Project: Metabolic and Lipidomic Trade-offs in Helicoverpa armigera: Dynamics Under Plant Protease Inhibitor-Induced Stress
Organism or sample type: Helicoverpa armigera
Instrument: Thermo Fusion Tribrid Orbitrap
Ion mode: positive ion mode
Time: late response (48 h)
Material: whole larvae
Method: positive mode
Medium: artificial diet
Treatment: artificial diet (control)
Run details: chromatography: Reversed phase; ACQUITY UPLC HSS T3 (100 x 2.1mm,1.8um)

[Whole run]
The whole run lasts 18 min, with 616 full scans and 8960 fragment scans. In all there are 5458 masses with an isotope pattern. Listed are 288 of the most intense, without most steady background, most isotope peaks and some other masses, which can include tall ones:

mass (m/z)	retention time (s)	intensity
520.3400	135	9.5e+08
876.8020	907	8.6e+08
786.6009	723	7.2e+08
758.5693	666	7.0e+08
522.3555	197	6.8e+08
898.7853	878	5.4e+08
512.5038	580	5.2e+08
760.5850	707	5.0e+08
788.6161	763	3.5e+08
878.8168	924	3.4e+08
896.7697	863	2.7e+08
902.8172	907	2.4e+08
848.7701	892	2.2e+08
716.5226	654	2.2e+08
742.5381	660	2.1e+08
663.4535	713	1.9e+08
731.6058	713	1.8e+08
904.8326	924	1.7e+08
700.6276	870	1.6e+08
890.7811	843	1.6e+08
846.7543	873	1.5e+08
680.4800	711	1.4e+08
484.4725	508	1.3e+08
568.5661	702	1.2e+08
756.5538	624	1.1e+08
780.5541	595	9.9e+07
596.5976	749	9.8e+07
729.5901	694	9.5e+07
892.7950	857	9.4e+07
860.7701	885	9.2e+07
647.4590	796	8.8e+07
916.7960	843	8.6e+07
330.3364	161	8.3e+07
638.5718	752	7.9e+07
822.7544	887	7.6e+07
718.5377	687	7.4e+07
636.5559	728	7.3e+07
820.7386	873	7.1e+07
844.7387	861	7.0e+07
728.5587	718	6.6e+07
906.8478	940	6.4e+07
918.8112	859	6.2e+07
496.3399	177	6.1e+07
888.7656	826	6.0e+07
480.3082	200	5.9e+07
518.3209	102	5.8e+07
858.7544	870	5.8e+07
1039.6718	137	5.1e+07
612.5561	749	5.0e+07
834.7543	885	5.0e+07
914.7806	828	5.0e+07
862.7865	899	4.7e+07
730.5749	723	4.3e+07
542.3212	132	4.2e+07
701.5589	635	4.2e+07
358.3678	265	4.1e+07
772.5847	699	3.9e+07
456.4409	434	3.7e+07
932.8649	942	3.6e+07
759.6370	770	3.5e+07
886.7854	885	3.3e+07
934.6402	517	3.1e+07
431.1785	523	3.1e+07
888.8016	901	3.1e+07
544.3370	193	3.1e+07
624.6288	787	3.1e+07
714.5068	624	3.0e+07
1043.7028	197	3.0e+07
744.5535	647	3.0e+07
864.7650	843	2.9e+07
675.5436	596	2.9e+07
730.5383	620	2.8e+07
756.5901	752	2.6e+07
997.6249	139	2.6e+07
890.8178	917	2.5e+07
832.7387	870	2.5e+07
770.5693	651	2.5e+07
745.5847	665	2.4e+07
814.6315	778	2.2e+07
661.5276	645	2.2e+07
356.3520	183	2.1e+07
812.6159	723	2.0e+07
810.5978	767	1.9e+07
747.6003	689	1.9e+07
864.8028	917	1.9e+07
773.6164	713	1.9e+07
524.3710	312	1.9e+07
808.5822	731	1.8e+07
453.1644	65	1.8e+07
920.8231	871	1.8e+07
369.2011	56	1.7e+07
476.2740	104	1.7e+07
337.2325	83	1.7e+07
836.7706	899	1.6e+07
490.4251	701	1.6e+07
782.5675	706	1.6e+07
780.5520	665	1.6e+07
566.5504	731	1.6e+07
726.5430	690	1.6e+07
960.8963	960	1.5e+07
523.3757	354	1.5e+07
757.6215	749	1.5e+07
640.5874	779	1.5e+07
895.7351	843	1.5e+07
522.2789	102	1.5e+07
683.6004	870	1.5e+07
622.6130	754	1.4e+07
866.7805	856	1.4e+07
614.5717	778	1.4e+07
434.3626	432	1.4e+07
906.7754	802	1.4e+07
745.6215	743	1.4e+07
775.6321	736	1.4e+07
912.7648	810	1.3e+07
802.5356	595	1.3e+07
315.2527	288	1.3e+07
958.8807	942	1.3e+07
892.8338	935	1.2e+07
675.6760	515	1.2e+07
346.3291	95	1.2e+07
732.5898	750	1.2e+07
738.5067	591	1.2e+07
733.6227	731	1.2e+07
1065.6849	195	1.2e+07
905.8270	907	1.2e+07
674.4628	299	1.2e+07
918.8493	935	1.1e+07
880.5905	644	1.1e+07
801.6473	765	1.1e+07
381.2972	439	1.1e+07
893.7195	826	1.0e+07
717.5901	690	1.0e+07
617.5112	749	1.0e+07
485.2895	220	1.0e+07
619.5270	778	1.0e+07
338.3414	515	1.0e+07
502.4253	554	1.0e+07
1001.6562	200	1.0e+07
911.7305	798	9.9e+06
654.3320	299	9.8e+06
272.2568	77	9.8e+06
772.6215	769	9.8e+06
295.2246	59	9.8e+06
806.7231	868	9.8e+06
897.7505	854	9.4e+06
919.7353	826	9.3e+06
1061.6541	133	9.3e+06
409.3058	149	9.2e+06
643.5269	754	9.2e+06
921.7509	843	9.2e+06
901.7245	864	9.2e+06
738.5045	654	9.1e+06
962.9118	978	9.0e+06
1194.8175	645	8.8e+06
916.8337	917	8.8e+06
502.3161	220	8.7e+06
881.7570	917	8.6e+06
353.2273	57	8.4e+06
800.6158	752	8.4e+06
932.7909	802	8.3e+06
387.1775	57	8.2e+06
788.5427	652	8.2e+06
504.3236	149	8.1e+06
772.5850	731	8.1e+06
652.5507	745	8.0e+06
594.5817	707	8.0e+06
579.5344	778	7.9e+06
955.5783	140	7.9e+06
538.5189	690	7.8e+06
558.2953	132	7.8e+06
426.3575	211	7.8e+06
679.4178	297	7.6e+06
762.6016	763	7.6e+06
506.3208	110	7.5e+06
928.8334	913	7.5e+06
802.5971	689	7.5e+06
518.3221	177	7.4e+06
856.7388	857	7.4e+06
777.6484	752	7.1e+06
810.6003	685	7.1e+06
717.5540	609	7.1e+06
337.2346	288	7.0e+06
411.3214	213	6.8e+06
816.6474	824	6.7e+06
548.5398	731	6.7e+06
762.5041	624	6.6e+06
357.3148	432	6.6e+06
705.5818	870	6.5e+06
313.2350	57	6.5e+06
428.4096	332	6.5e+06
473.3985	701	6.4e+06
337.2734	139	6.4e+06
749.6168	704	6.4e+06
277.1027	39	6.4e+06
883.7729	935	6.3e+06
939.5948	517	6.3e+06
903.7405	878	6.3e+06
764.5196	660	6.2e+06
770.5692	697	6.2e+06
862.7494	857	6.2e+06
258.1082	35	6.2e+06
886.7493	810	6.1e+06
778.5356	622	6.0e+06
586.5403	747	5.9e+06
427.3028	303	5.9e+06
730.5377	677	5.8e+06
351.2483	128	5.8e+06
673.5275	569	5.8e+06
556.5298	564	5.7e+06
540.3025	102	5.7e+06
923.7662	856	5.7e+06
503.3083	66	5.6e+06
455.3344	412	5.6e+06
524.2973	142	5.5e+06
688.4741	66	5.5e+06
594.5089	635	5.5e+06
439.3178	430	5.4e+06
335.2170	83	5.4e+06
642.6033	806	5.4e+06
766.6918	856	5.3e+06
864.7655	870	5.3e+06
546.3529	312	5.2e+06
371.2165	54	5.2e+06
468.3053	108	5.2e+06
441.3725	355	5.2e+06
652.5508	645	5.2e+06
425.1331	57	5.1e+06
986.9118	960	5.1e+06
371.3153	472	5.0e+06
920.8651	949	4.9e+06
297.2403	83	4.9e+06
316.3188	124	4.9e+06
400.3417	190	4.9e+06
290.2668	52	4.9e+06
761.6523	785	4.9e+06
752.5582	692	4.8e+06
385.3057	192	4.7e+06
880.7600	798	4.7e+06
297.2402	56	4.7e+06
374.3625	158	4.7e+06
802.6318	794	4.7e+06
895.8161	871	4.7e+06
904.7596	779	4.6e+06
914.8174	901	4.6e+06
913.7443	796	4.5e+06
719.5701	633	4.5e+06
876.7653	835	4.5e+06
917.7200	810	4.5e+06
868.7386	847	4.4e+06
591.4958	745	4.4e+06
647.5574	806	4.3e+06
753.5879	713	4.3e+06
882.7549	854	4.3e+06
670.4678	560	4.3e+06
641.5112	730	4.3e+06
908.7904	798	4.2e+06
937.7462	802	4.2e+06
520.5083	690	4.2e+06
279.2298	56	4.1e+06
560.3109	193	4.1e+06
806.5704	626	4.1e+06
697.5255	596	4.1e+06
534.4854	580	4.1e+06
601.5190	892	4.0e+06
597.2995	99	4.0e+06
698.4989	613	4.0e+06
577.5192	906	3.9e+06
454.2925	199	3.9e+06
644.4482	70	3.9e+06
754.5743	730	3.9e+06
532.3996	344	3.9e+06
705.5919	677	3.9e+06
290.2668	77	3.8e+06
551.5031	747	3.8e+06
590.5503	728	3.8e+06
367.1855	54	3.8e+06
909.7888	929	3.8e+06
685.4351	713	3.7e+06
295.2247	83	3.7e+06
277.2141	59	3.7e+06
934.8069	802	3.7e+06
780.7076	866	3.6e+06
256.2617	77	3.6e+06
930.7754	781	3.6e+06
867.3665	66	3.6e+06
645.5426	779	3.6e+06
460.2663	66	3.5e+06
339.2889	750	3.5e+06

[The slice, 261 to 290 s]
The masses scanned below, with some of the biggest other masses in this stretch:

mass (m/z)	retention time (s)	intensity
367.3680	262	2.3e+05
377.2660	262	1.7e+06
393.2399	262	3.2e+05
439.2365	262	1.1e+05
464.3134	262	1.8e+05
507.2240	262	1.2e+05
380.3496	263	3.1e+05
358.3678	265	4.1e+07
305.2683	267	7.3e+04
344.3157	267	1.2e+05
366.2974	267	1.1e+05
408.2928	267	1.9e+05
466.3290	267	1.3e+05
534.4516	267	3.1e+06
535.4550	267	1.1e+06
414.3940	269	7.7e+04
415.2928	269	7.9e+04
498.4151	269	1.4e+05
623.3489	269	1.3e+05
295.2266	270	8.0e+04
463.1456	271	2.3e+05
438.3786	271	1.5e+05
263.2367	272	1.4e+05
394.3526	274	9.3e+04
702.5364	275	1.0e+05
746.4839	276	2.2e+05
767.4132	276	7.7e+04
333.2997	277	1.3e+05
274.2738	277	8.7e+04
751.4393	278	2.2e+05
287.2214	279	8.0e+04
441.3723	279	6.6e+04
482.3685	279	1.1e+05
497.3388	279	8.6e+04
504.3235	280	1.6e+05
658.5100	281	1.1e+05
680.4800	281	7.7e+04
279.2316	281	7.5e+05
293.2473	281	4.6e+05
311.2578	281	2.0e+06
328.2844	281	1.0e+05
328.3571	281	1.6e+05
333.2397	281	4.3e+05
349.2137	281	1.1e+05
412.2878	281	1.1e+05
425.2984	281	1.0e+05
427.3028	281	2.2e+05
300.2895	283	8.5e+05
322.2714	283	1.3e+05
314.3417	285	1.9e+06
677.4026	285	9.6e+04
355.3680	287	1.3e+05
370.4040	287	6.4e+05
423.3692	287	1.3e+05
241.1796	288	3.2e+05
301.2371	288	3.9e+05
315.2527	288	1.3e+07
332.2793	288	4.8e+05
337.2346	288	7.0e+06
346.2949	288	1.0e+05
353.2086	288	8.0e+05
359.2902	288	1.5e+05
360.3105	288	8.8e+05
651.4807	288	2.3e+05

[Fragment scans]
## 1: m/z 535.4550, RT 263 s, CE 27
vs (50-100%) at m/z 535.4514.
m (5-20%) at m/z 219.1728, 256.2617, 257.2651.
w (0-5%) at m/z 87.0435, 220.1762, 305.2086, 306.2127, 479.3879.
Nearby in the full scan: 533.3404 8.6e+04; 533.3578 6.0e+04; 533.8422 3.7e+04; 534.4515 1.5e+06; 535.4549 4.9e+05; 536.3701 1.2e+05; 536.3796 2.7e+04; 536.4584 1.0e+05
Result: Tentative composition C33H60NO4+. What was isolated is the M+1 isotope of that ion. Estimated probability 0.85.

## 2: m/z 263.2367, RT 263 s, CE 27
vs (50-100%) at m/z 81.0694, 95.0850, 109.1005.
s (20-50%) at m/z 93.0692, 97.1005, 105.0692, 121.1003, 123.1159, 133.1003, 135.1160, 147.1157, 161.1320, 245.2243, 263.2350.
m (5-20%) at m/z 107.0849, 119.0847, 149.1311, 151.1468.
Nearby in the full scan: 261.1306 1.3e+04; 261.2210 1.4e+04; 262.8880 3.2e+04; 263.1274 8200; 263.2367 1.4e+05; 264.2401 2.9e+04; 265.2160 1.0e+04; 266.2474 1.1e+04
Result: Ion formula C18H31O+; adduct and structure open. Estimated probability 1.00.
Fragment ions: 263.2350 = C18H31O+ (precursor); 245.2243 = C18H29+ loss of H2O; 161.1320 = C12H17+ loss of C6H14O; 151.1468 = C11H19+ loss of C7H12O; 149.1311 = C11H17+ loss of C7H14O; 147.1157 = C11H15+ loss of C7H16O; 135.1160 = C10H15+ loss of C8H16O; 133.1003 = C10H13+ loss of C8H18O; 123.1159 = C9H15+ loss of C9H16O; 121.1003 = C9H13+ loss of C9H18O; 119.0847 = C9H11+ loss of C9H20O; 109.1005 = C8H13+ loss of C10H18O; 107.0849 = C8H11+ loss of C10H20O; 105.0692 = C8H9+ loss of C10H22O; 97.1005 = C7H13+ loss of C11H18O; 95.0850 = C7H11+ loss of C11H20O; 93.0692 = C7H9+ loss of C11H22O; 81.0694 = C6H9+ loss of C12H22O

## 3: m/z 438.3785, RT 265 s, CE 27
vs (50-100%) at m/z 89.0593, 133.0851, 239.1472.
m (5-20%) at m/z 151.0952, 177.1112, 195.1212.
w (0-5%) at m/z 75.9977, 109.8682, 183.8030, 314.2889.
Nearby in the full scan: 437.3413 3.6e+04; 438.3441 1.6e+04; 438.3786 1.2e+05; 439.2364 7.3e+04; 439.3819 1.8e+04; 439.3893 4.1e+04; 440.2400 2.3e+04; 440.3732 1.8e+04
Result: C23H52NO6+; most likely C23H48O6 as [M+NH4]+. No structure assigned. Estimated probability 0.89. Likely class: Organooxygen compounds.
Fragment ions: 239.1472 = C10H23O6+ loss of C13H29N; 195.1212 = C8H19O5+; 151.0952 = C6H15O4+
Possible structures for C23H48O6 [M+NH4]+ (probability): 2-[2-[2-[2-(2-tridecoxyethoxy)ethoxy]ethoxy]ethoxy]ethanol, CCCCCCCCCCCCCOCCOCCOCCOCCOCCO 0.20; CCCCCCCCCCCC(C)OCCOCCOCCOCCOCCO (in silico) 0.11; not listed 0.69

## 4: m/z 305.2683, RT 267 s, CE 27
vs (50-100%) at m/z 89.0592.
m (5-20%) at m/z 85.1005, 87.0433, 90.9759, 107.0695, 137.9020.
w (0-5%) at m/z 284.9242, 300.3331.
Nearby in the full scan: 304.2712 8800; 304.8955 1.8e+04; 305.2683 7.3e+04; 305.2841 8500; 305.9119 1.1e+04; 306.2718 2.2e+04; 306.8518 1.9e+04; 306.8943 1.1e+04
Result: Tentative composition C17H37O4+. This spectrum alone may not be enough to confirm it. Estimated probability 0.82.
Fragment ions: 107.0695 = C4H11O3+ loss of C13H26O; 87.0433 = C4H7O2+; 85.1005 = C6H13+
Possible structures for C17H36O4 [M+H]+ (probability): 2-[2-(2-undecoxyethoxy)ethoxy]ethanol, CCCCCCCCCCCOCCOCCOCCO 0.09; 2-[2-[2-(8-methyldecoxy)ethoxy]ethoxy]ethanol, CCC(C)CCCCCCCOCCOCCOCCO 0.05; not listed 0.86

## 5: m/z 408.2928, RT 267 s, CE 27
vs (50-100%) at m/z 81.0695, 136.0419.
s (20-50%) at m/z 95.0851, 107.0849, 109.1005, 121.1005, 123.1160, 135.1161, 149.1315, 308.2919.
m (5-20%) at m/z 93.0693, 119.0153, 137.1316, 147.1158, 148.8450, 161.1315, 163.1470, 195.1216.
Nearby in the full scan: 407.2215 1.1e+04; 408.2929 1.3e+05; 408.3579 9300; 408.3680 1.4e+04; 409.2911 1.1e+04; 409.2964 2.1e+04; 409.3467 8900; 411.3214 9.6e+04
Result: C24H42NO2S+; most likely C24H41NO2S as [M+H]+. No structure assigned. Estimated probability 0.94.
Fragment ions: 308.2919 = C20H38NO+ loss of C4H4OS; 163.1470 = C12H19+; 161.1315 = C12H17+; 149.1315 = C11H17+; 147.1158 = C11H15+; 137.1316 = C10H17+; 136.0419 = C4H10NO2S+; 135.1161 = C10H15+; 123.1160 = C9H15+; 121.1005 = C9H13+; 119.0153 = C4H7O2S+; 109.1005 = C8H13+; 107.0849 = C8H11+; 95.0851 = C7H11+; 93.0693 = C7H9+; 81.0695 = C6H9+
Possible structures for C24H41NO2S [M+H]+ (probability): COC(=O)C(N)CSCC=C(C)CCC=C(C)CCC=C(C)CCC=C(C)C 0.37; COC(=O)C(CS)NCC=C(C)CCC=C(C)CCC=C(C)CCC=C(C)C 0.04; COC(=O)C(N)CSC(C=C(C)CCC=C(C)C)CC=C(C)CCC=C(C)C 0.03; not listed 0.56

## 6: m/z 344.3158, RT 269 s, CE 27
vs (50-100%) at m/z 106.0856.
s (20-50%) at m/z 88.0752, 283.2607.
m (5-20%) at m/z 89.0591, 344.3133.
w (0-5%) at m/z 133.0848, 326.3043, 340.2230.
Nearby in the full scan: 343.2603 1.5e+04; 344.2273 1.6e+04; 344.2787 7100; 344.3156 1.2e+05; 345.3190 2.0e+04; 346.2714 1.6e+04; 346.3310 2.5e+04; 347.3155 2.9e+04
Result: Likely N,N-bis(2-hydroxyethyl)hexadecanamide, CCCCCCCCCCCCCCCC(=O)N(CCO)CCO or a close isomer (C20H41NO3, [M+H]+). Estimated probability 0.78.
Fragment ions: 344.3133 = C20H42NO3+ (precursor); 326.3043 = C20H40NO2+ loss of H2O; 283.2607 = C18H35O2+ loss of C2H7NO; 106.0856 = C4H12NO2+; 88.0752 = C4H10NO+

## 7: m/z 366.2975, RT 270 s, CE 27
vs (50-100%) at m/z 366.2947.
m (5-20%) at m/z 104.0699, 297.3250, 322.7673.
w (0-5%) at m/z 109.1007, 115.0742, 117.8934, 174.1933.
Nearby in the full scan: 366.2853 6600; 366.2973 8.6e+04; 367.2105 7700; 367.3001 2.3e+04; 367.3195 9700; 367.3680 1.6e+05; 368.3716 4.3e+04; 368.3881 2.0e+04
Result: Comes out with scan 6, and the two masses fit one molecule, C20H41NO3, as [M+H]+ there and [M+Na]+ here. That would make the ion C20H41NNaO3+.

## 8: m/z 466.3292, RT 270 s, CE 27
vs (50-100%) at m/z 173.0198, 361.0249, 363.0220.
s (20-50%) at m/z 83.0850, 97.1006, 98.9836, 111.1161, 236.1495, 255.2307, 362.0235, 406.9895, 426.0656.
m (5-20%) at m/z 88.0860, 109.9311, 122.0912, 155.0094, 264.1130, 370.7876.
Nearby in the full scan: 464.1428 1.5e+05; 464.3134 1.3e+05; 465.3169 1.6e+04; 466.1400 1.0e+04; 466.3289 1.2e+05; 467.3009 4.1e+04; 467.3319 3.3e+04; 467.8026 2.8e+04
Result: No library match. No confident formula. By mass alone: 111.1161 C8H15+, 97.1006 C7H13+, 88.0860 C3H10N3+, 83.0850 C6H11+.

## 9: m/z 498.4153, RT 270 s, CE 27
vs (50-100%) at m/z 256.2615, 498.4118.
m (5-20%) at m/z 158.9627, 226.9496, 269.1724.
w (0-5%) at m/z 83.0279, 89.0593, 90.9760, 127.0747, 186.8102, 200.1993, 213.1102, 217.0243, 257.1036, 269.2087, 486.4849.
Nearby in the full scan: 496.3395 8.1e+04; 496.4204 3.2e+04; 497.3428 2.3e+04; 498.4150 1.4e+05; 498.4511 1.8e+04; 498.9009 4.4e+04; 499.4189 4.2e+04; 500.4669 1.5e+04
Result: Tentative composition C29H56NO5+. This spectrum alone may not be enough to confirm it. Estimated probability 0.83.
Fragment ions: 498.4118 = C29H56NO5+ (precursor); 269.1724 = C15H25O4+; 256.2615 = C16H34NO+; 213.1102 = C11H17O4+

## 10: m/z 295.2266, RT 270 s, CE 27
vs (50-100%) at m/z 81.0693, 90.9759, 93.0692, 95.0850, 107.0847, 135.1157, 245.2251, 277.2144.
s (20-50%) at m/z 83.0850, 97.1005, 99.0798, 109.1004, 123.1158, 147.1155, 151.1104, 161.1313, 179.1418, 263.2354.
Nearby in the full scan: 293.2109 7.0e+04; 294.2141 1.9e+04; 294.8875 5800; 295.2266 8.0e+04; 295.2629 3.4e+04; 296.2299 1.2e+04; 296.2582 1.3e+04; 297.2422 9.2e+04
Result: Ion formula C18H31O3+; adduct and structure open. Estimated probability 1.00.
Fragment ions: 277.2144 = C18H29O2+ loss of H2O; 179.1418 = C12H19O+ loss of C6H12O2; 161.1313 = C12H17+ loss of C6H14O3; 151.1104 = C10H15O+ loss of C8H16O2; 147.1155 = C11H15+ loss of C7H16O3; 135.1157 = C10H15+ loss of C8H16O3; 123.1158 = C9H15+ loss of C9H16O3; 109.1004 = C8H13+ loss of C10H18O3; 107.0847 = C8H11+ loss of C10H20O3; 99.0798 = C6H11O+ loss of C12H20O2; 97.1005 = C7H13+ loss of C11H18O3; 95.0850 = C7H11+; 93.0692 = C7H9+; 83.0850 = C6H11+; 81.0693 = C6H9+

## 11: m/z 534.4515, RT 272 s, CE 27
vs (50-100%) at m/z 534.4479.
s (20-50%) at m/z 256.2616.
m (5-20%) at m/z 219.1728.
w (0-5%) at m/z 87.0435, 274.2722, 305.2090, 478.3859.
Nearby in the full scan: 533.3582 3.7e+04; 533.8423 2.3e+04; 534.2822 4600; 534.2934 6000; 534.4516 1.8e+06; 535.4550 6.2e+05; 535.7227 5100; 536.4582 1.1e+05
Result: Tentative composition C33H60NO4+. Estimated probability 0.52.
Fragment ions: 534.4479 = C33H60NO4+ (precursor); 305.2090 = C19H29O3+; 256.2616 = C16H34NO+; 219.1728 = C15H23O+

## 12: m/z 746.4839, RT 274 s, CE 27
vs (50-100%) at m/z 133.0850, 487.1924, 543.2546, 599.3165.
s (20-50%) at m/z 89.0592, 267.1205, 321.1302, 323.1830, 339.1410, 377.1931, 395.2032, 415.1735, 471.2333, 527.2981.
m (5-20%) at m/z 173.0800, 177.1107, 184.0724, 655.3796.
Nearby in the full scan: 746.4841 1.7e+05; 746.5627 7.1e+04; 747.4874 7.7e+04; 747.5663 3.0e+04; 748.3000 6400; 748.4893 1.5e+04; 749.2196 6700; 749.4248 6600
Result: Tentative composition C42H68NO10+. Estimated probability 0.61.
Fragment ions: 527.2981 = C31H43O7+; 471.2333 = C27H35O7+; 415.1735 = C23H27O7+; 395.2032 = C21H31O7+; 377.1931 = C21H29O6+; 339.1410 = C17H23O7+; 323.1830 = C18H27O5+; 321.1302 = C17H21O6+; 267.1205 = C14H19O5+; 173.0800 = C8H13O4+

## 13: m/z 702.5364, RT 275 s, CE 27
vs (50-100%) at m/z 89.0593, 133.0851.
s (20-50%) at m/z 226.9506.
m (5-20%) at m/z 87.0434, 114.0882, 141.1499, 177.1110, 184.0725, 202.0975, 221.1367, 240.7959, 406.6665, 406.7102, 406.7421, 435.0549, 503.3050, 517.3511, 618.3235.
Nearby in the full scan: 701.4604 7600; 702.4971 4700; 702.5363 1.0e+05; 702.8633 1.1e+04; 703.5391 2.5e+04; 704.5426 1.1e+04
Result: Tentative composition C35H76NO12+. Estimated probability 0.58.
Fragment ions: 503.3050 = C22H47O12+ loss of C13H29N; 221.1367 = C10H21O5+; 177.1110 = C8H17O4+; 133.0851 = C6H13O3+; 89.0593 = C4H9O2+; 87.0434 = C4H7O2+
Possible structures for C35H72O12 [M+NH4]+ (probability): CCCCCCCCCCCCCOCCOCCOCCOCCOCCOCCOCCOCCOCCOCCOCCO 0.34; not listed 0.66

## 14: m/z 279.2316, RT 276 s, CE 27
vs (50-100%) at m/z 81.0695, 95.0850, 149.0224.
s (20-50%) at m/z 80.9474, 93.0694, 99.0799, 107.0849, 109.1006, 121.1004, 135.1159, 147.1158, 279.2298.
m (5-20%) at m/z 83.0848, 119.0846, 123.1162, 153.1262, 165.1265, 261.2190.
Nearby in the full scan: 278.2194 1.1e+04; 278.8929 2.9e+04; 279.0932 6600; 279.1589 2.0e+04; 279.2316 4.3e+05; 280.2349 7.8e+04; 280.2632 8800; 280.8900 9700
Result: Ion formula C18H31O2+; adduct and structure open. Estimated probability 1.00.
Fragment ions: 279.2298 = C18H31O2+ (precursor); 261.2190 = C18H29O+ loss of H2O; 165.1265 = C11H17O+ loss of C7H14O; 153.1262 = C10H17O+ loss of C8H14O; 147.1158 = C11H15+ loss of C7H16O2; 135.1159 = C10H15+ loss of C8H16O2; 123.1162 = C9H15+ loss of C9H16O2; 121.1004 = C9H13+ loss of C9H18O2; 119.0846 = C9H11+ loss of C9H20O2; 109.1006 = C8H13+ loss of C10H18O2; 107.0849 = C8H11+ loss of C10H20O2; 99.0799 = C6H11O+ loss of C12H20O; 95.0850 = C7H11+ loss of C11H20O2; 93.0694 = C7H9+ loss of C11H22O2; 83.0848 = C6H11+ loss of C12H20O2; 81.0695 = C6H9+ loss of C12H22O2

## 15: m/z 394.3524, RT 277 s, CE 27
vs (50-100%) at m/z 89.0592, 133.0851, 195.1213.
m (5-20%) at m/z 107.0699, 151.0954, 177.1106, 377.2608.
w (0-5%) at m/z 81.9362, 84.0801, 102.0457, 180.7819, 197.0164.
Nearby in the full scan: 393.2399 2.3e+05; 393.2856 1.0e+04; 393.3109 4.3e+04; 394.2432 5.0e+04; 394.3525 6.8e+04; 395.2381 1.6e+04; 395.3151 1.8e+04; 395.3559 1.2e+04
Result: C21H48NO5+; most likely C21H44O5 as [M+NH4]+. No structure assigned. Estimated probability 0.97.
Fragment ions: 195.1213 = C8H19O5+ loss of C13H29N; 151.0954 = C6H15O4+; 107.0699 = C4H11O3+
Possible structures for C21H44O5 [M+NH4]+ (probability): 2-[2-[2-(2-tridecoxyethoxy)ethoxy]ethoxy]ethanol, CCCCCCCCCCCCCOCCOCCOCCOCCO 0.13; 2-[2-[2-(2-tridecan-7-yloxyethoxy)ethoxy]ethoxy]ethanol, CCCCCCC(CCCCCC)OCCOCCOCCOCCO 0.06; CCCCCCCCCCCC(C)OCCOCCOCCOCCO (in silico) 0.04; not listed 0.77

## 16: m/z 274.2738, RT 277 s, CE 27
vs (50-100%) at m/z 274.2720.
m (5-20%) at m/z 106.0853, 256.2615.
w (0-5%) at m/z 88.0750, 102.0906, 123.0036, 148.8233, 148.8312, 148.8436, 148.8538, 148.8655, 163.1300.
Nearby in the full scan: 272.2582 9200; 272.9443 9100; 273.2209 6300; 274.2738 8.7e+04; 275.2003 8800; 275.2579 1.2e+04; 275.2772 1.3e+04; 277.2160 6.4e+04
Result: [M+H]+ of C16H35NO2; a weak lead is Lauryldiethanolamine, CCCCCCCCCCCCN(CCO)CCO or something close to it. Estimated probability 0.53.
Fragment ions: 274.2720 = C16H36NO2+ (precursor); 256.2615 = C16H34NO+ loss of H2O; 106.0853 = C4H12NO2+ loss of C12H24; 102.0906 = C5H12NO+ loss of C11H24O; 88.0750 = C4H10NO+ loss of C12H26O
Possible structures (probability): Lauryldiethanolamine, CCCCCCCCCCCCN(CCO)CCO as [M+H]+ 0.48; Palmitic acid, CCCCCCCCCCCCCCCC(=O)O as [M+NH4]+ 0.22; not listed 0.30

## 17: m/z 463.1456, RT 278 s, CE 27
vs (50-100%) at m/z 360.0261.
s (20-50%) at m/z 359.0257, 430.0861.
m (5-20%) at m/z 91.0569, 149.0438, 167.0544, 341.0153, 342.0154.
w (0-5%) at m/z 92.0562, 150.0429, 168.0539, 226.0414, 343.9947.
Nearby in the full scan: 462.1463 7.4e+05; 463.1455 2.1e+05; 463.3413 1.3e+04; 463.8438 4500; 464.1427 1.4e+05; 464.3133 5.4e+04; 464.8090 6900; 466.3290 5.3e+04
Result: Reads as siloxane background ion. This scan alone may not settle the call. Estimated probability 0.93.

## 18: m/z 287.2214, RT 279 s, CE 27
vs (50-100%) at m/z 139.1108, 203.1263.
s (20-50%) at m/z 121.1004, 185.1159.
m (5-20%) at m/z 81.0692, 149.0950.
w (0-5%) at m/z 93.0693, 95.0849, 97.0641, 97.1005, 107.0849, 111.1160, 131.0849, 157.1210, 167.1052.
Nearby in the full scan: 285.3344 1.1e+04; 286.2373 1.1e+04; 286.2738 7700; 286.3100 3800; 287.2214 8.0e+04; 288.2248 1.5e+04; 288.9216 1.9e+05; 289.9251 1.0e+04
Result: C16H31O4+; most likely C16H30O4 as [M+H]+. No structure assigned. Estimated probability 0.99.
Fragment ions: 203.1263 = C10H19O4+ loss of C6H12; 185.1159 = C10H17O3+ loss of C6H14O; 149.0950 = C10H13O+; 139.1108 = C9H15O+ loss of C7H16O3; 121.1004 = C9H13+; 111.1160 = C8H15+ loss of C8H16O4; 81.0692 = C6H9+

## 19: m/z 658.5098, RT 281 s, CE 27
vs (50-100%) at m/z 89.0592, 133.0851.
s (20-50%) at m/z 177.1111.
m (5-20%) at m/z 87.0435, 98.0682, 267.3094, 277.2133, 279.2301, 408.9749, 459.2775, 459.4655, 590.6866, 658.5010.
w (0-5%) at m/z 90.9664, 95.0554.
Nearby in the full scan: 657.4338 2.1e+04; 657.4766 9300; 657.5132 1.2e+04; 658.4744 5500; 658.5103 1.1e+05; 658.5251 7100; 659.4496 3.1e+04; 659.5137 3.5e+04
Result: C33H72NO11+; most likely C33H68O11 as [M+NH4]+. No structure assigned. Estimated probability 0.77. Likely class: Organooxygen compounds.
Fragment ions: 658.5010 = C33H72NO11+ (precursor); 459.2775 = C20H43O11+ loss of C13H29N; 279.2301 = C18H31O2+; 277.2133 = C18H29O2+; 177.1111 = C8H17O4+; 133.0851 = C6H13O3+; 89.0592 = C4H9O2+; 87.0435 = C4H7O2+
Possible structures for C33H68O11 [M+NH4]+ (probability): C13-Alcohol-10-ethoxylate, CCCCCCCCCCCCCOCCOCCOCCOCCOCCOCCOCCOCCOCCOCCO 0.23; CCCCCCCCCCCC(C)OCCOCCOCCOCCOCCOCCOCCOCCOCCOCCO 0.20; CC(C)CCCCCCCCCCOCCOCCOCCOCCOCCOCCOCCOCCOCCOCCO 0.05; not listed 0.52

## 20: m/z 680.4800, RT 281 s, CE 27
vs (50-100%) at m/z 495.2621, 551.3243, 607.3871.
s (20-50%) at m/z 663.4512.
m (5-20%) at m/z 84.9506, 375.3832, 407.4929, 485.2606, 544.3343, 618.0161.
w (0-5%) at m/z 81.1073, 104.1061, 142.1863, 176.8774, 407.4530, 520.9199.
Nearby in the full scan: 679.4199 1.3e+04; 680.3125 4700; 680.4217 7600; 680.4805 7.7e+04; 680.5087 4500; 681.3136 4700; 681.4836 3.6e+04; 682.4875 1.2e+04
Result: [M+NH4]+ of C42H63O4P; best candidate, uncertain: Tris(2,4-di-tert-butylphenyl)phosphate, CC(C)(C)c1ccc(OP(=O)(Oc2ccc(C(C)(C)C)cc2C(C)(C)C)Oc2ccc(C(C)(C)C)cc2C(C)(C)C)c(C(C)(C)C)c1. Estimated probability 0.61. Likely class: Organic phosphoric acids and derivatives.
Fragment ions: 663.4512 = C42H64O4P+ loss of NH3; 607.3871 = C38H56O4P+ loss of C4H11N; 551.3243 = C34H48O4P+ loss of C8H19N; 495.2621 = C30H40O4P+ loss of C12H27N
Possible structures for C42H63O4P [M+NH4]+ (probability): Tris(2,4-di-tert-butylphenyl)phosphate, CC(C)(C)c1ccc(OP(=O)(Oc2ccc(C(C)(C)C)cc2C(C)(C)C)Oc2ccc(C(C)(C)C)cc2C(C)(C)C)c(C(C)(C)C)c1 0.61; not listed 0.39

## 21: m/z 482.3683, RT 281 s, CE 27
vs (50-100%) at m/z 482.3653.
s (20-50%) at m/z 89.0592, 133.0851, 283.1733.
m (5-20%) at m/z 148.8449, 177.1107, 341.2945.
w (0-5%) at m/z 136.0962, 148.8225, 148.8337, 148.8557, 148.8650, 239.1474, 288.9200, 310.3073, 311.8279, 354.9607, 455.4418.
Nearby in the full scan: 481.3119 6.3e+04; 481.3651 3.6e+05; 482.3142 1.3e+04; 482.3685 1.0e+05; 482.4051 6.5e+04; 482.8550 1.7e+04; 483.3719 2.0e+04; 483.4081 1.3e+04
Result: Tentative composition C24H52NO8+. This spectrum alone may not be enough to confirm it. Estimated probability 0.81. The spectrum may be mixed.
Fragment ions: 482.3653 = C24H52NO8+ (precursor); 283.1733 = C12H27O7+ loss of C12H25NO; 239.1474 = C10H23O6+; 177.1107 = C8H17O4+; 133.0851 = C6H13O3+; 89.0592 = C4H9O2+
Possible structures for C24H48O8 [M+NH4]+ (probability): 3,6,9,12,15,18-Hexaoxatriacontanoic acid, CCCCCCCCCCCCOCCOCCOCCOCCOCCOCC(=O)O 0.12; CCCCCCCCCCCCOC(=O)COCCOCCOCCOCCOCCO (in silico) 0.06; not listed 0.82

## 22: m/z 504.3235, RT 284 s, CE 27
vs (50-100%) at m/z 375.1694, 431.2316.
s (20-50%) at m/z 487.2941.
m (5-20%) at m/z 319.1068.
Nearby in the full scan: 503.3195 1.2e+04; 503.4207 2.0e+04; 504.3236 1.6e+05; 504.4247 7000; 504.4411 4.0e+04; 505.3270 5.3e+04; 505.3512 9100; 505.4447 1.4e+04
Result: Tentative composition C29H47NO4P+. Estimated probability 0.59.
Fragment ions: 487.2941 = C29H44O4P+ loss of NH3; 431.2316 = C25H36O4P+ loss of C4H11N; 375.1694 = C21H28O4P+ loss of C8H19N; 319.1068 = C17H20O4P+ loss of C12H27N
Possible structures for C29H43O4P [M+NH4]+ (probability): CC(C)(C)c1cc2c(c(C(C)(C)C)c1)OP(=O)(O)Oc1c(cc(C(C)(C)C)cc1C(C)(C)C)C2 0.29; not listed 0.71

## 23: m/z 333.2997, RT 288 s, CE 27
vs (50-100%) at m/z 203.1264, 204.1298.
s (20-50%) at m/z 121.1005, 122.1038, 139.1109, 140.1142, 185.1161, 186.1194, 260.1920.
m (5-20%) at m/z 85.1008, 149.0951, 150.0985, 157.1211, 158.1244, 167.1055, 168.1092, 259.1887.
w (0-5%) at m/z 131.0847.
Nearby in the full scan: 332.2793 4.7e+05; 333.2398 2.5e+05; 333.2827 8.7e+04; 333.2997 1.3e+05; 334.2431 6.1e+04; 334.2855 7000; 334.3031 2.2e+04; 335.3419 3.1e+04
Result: Ion formula C19H41O4+; adduct and structure open. This scan alone may not settle the call. Some main peaks are unassigned, so the spectrum may be mixed. The spectrum may be mixed.

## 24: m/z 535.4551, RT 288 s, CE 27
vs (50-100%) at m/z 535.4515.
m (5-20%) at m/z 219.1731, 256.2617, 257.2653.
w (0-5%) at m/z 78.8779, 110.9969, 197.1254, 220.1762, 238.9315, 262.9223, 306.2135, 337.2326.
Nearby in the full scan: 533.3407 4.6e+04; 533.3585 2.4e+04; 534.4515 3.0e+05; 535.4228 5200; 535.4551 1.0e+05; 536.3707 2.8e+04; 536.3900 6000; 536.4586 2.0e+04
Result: Tentative composition C33H60NO4+. Estimated probability 0.84. Likely class: Fatty Acyls. What was isolated is the M+1 isotope of that ion.

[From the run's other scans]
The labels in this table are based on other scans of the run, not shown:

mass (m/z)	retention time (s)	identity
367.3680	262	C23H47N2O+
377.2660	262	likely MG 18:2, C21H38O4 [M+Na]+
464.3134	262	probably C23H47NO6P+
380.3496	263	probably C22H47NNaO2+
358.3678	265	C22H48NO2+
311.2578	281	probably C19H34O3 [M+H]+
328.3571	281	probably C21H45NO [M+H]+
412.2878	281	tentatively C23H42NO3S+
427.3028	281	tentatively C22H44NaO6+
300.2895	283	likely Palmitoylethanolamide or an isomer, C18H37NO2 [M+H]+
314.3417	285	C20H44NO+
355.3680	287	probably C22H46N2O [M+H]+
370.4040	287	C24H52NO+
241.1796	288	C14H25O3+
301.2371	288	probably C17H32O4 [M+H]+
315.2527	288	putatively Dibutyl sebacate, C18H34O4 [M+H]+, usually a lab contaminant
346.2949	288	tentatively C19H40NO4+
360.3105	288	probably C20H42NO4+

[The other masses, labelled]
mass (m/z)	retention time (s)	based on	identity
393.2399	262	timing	probably [M+K]+ of the molecule that gives 377.2660 (likely MG 18:2)
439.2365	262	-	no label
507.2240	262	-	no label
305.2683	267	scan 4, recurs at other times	tentatively C17H37O4+ (perhaps background, or a peak's tail)
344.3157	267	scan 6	likely N,N-bis(2-hydroxyethyl)hexadecanamide or an isomer, C20H41NO3 [M+H]+, usually a lab contaminant
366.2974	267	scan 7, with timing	probably [M+Na]+ of the molecule that gives 344.3157 (likely N,N-bis(2-hydroxyethyl)hexadecanamide or an isomer), usually a lab contaminant
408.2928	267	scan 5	probably C24H41NO2S [M+H]+
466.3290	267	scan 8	no label
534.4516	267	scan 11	tentatively C33H60NO4+
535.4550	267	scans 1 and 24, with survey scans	probably an isotope peak of 534.4516
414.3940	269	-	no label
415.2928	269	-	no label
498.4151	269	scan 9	tentatively C29H56NO5+
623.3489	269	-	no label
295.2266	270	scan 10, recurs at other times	C18H31O3+ (perhaps background, or a peak's tail)
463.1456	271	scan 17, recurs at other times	probably a siloxane background ion (perhaps background, or a peak's tail)
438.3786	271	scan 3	probably C23H48O6 [M+NH4]+
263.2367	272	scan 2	C18H31O+
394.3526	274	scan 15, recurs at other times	probably C21H44O5 [M+NH4]+ (perhaps background, or a peak's tail)
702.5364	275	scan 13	tentatively C35H76NO12+
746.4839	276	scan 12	tentatively C42H68NO10+, which with 751.4393 and 767.4132 fits [M+NH4]+ of C42H64O10
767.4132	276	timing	probably [M+K]+ of the molecule that gives 746.4839 (tentatively C42H64O10)
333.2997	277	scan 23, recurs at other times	probably C19H41O4+ (the spectrum may be mixed) (perhaps background, or a peak's tail)
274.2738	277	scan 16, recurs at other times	tentatively Lauryldiethanolamine or an isomer, C16H35NO2 [M+H]+, usually a lab contaminant (perhaps background, or a peak's tail)
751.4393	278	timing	probably [M+Na]+ of the molecule that gives 746.4839 (tentatively C42H64O10)
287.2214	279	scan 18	probably C16H30O4 [M+H]+
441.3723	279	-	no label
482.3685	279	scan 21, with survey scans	probably an isotope peak of 481.3650, and not the ion that its scan alone suggests
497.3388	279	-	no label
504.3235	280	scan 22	tentatively C29H47NO4P+
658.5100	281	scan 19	probably C33H68O11 [M+NH4]+
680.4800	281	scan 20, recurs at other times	tentatively Tris(2,4-di-tert-butylphenyl)phosphate, C42H63O4P [M+NH4]+, usually a lab contaminant (perhaps background, or a peak's tail)
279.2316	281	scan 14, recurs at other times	C18H31O2+ (perhaps background, or a peak's tail)
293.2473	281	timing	probably [M+H-H2O]+ of the molecule that gives 311.2578 (C19H34O3)
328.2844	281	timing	probably [M+NH4]+ of the molecule that gives 311.2578 (C19H34O3)
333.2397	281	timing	probably [M+Na]+ of the molecule that gives 311.2578 (C19H34O3)
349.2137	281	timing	probably [M+K]+ of the molecule that gives 311.2578 (C19H34O3)
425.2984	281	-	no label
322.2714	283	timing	probably [M+Na]+ of the molecule that gives 300.2895 (likely Palmitoylethanolamide or an isomer)
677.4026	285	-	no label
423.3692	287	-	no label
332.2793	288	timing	probably [M+NH4]+ of the molecule that gives 315.2527 (putatively Dibutyl sebacate), usually a lab contaminant
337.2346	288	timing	probably [M+Na]+ of the molecule that gives 315.2527 (putatively Dibutyl sebacate), usually a lab contaminant
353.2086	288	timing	probably [M+K]+ of the molecule that gives 315.2527 (putatively Dibutyl sebacate), usually a lab contaminant
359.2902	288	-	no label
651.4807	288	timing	probably [2M+Na]+ of the molecule that gives 315.2527 (putatively Dibutyl sebacate), usually a lab contaminant

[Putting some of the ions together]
- At 262 s, 2 masses probably come from one molecule, likely MG 18:2 (C21H38O4): 377.2660 [M+Na]+ and 393.2399 [M+K]+.
- At 267 s, 2 masses probably come from one molecule, likely N,N-bis(2-hydroxyethyl)hexadecanamide or an isomer (C20H41NO3), usually a lab contaminant: 344.3157 [M+H]+ and 366.2974 [M+Na]+.
- At 276 s, 3 masses probably come from one molecule, C42H64O10: 746.4839 [M+NH4]+, 751.4393 [M+Na]+ and 767.4132 [M+K]+.
- At 281 s, 5 masses probably come from one molecule, C19H34O3: 311.2578 [M+H]+, 333.2397 [M+Na]+, 328.2844 [M+NH4]+, 349.2137 [M+K]+ and 293.2473 [M+H-H2O]+.
- At 283 s, 2 masses probably come from one molecule, likely Palmitoylethanolamide or an isomer (C18H37NO2): 300.2895 [M+H]+ and 322.2714 [M+Na]+.
- At 288 s, 5 masses probably come from one molecule, putatively Dibutyl sebacate (C18H34O4), usually a lab contaminant: 315.2527 [M+H]+, 337.2346 [M+Na]+, 332.2793 [M+NH4]+, 353.2086 [M+K]+ and 651.4807 [2M+Na]+.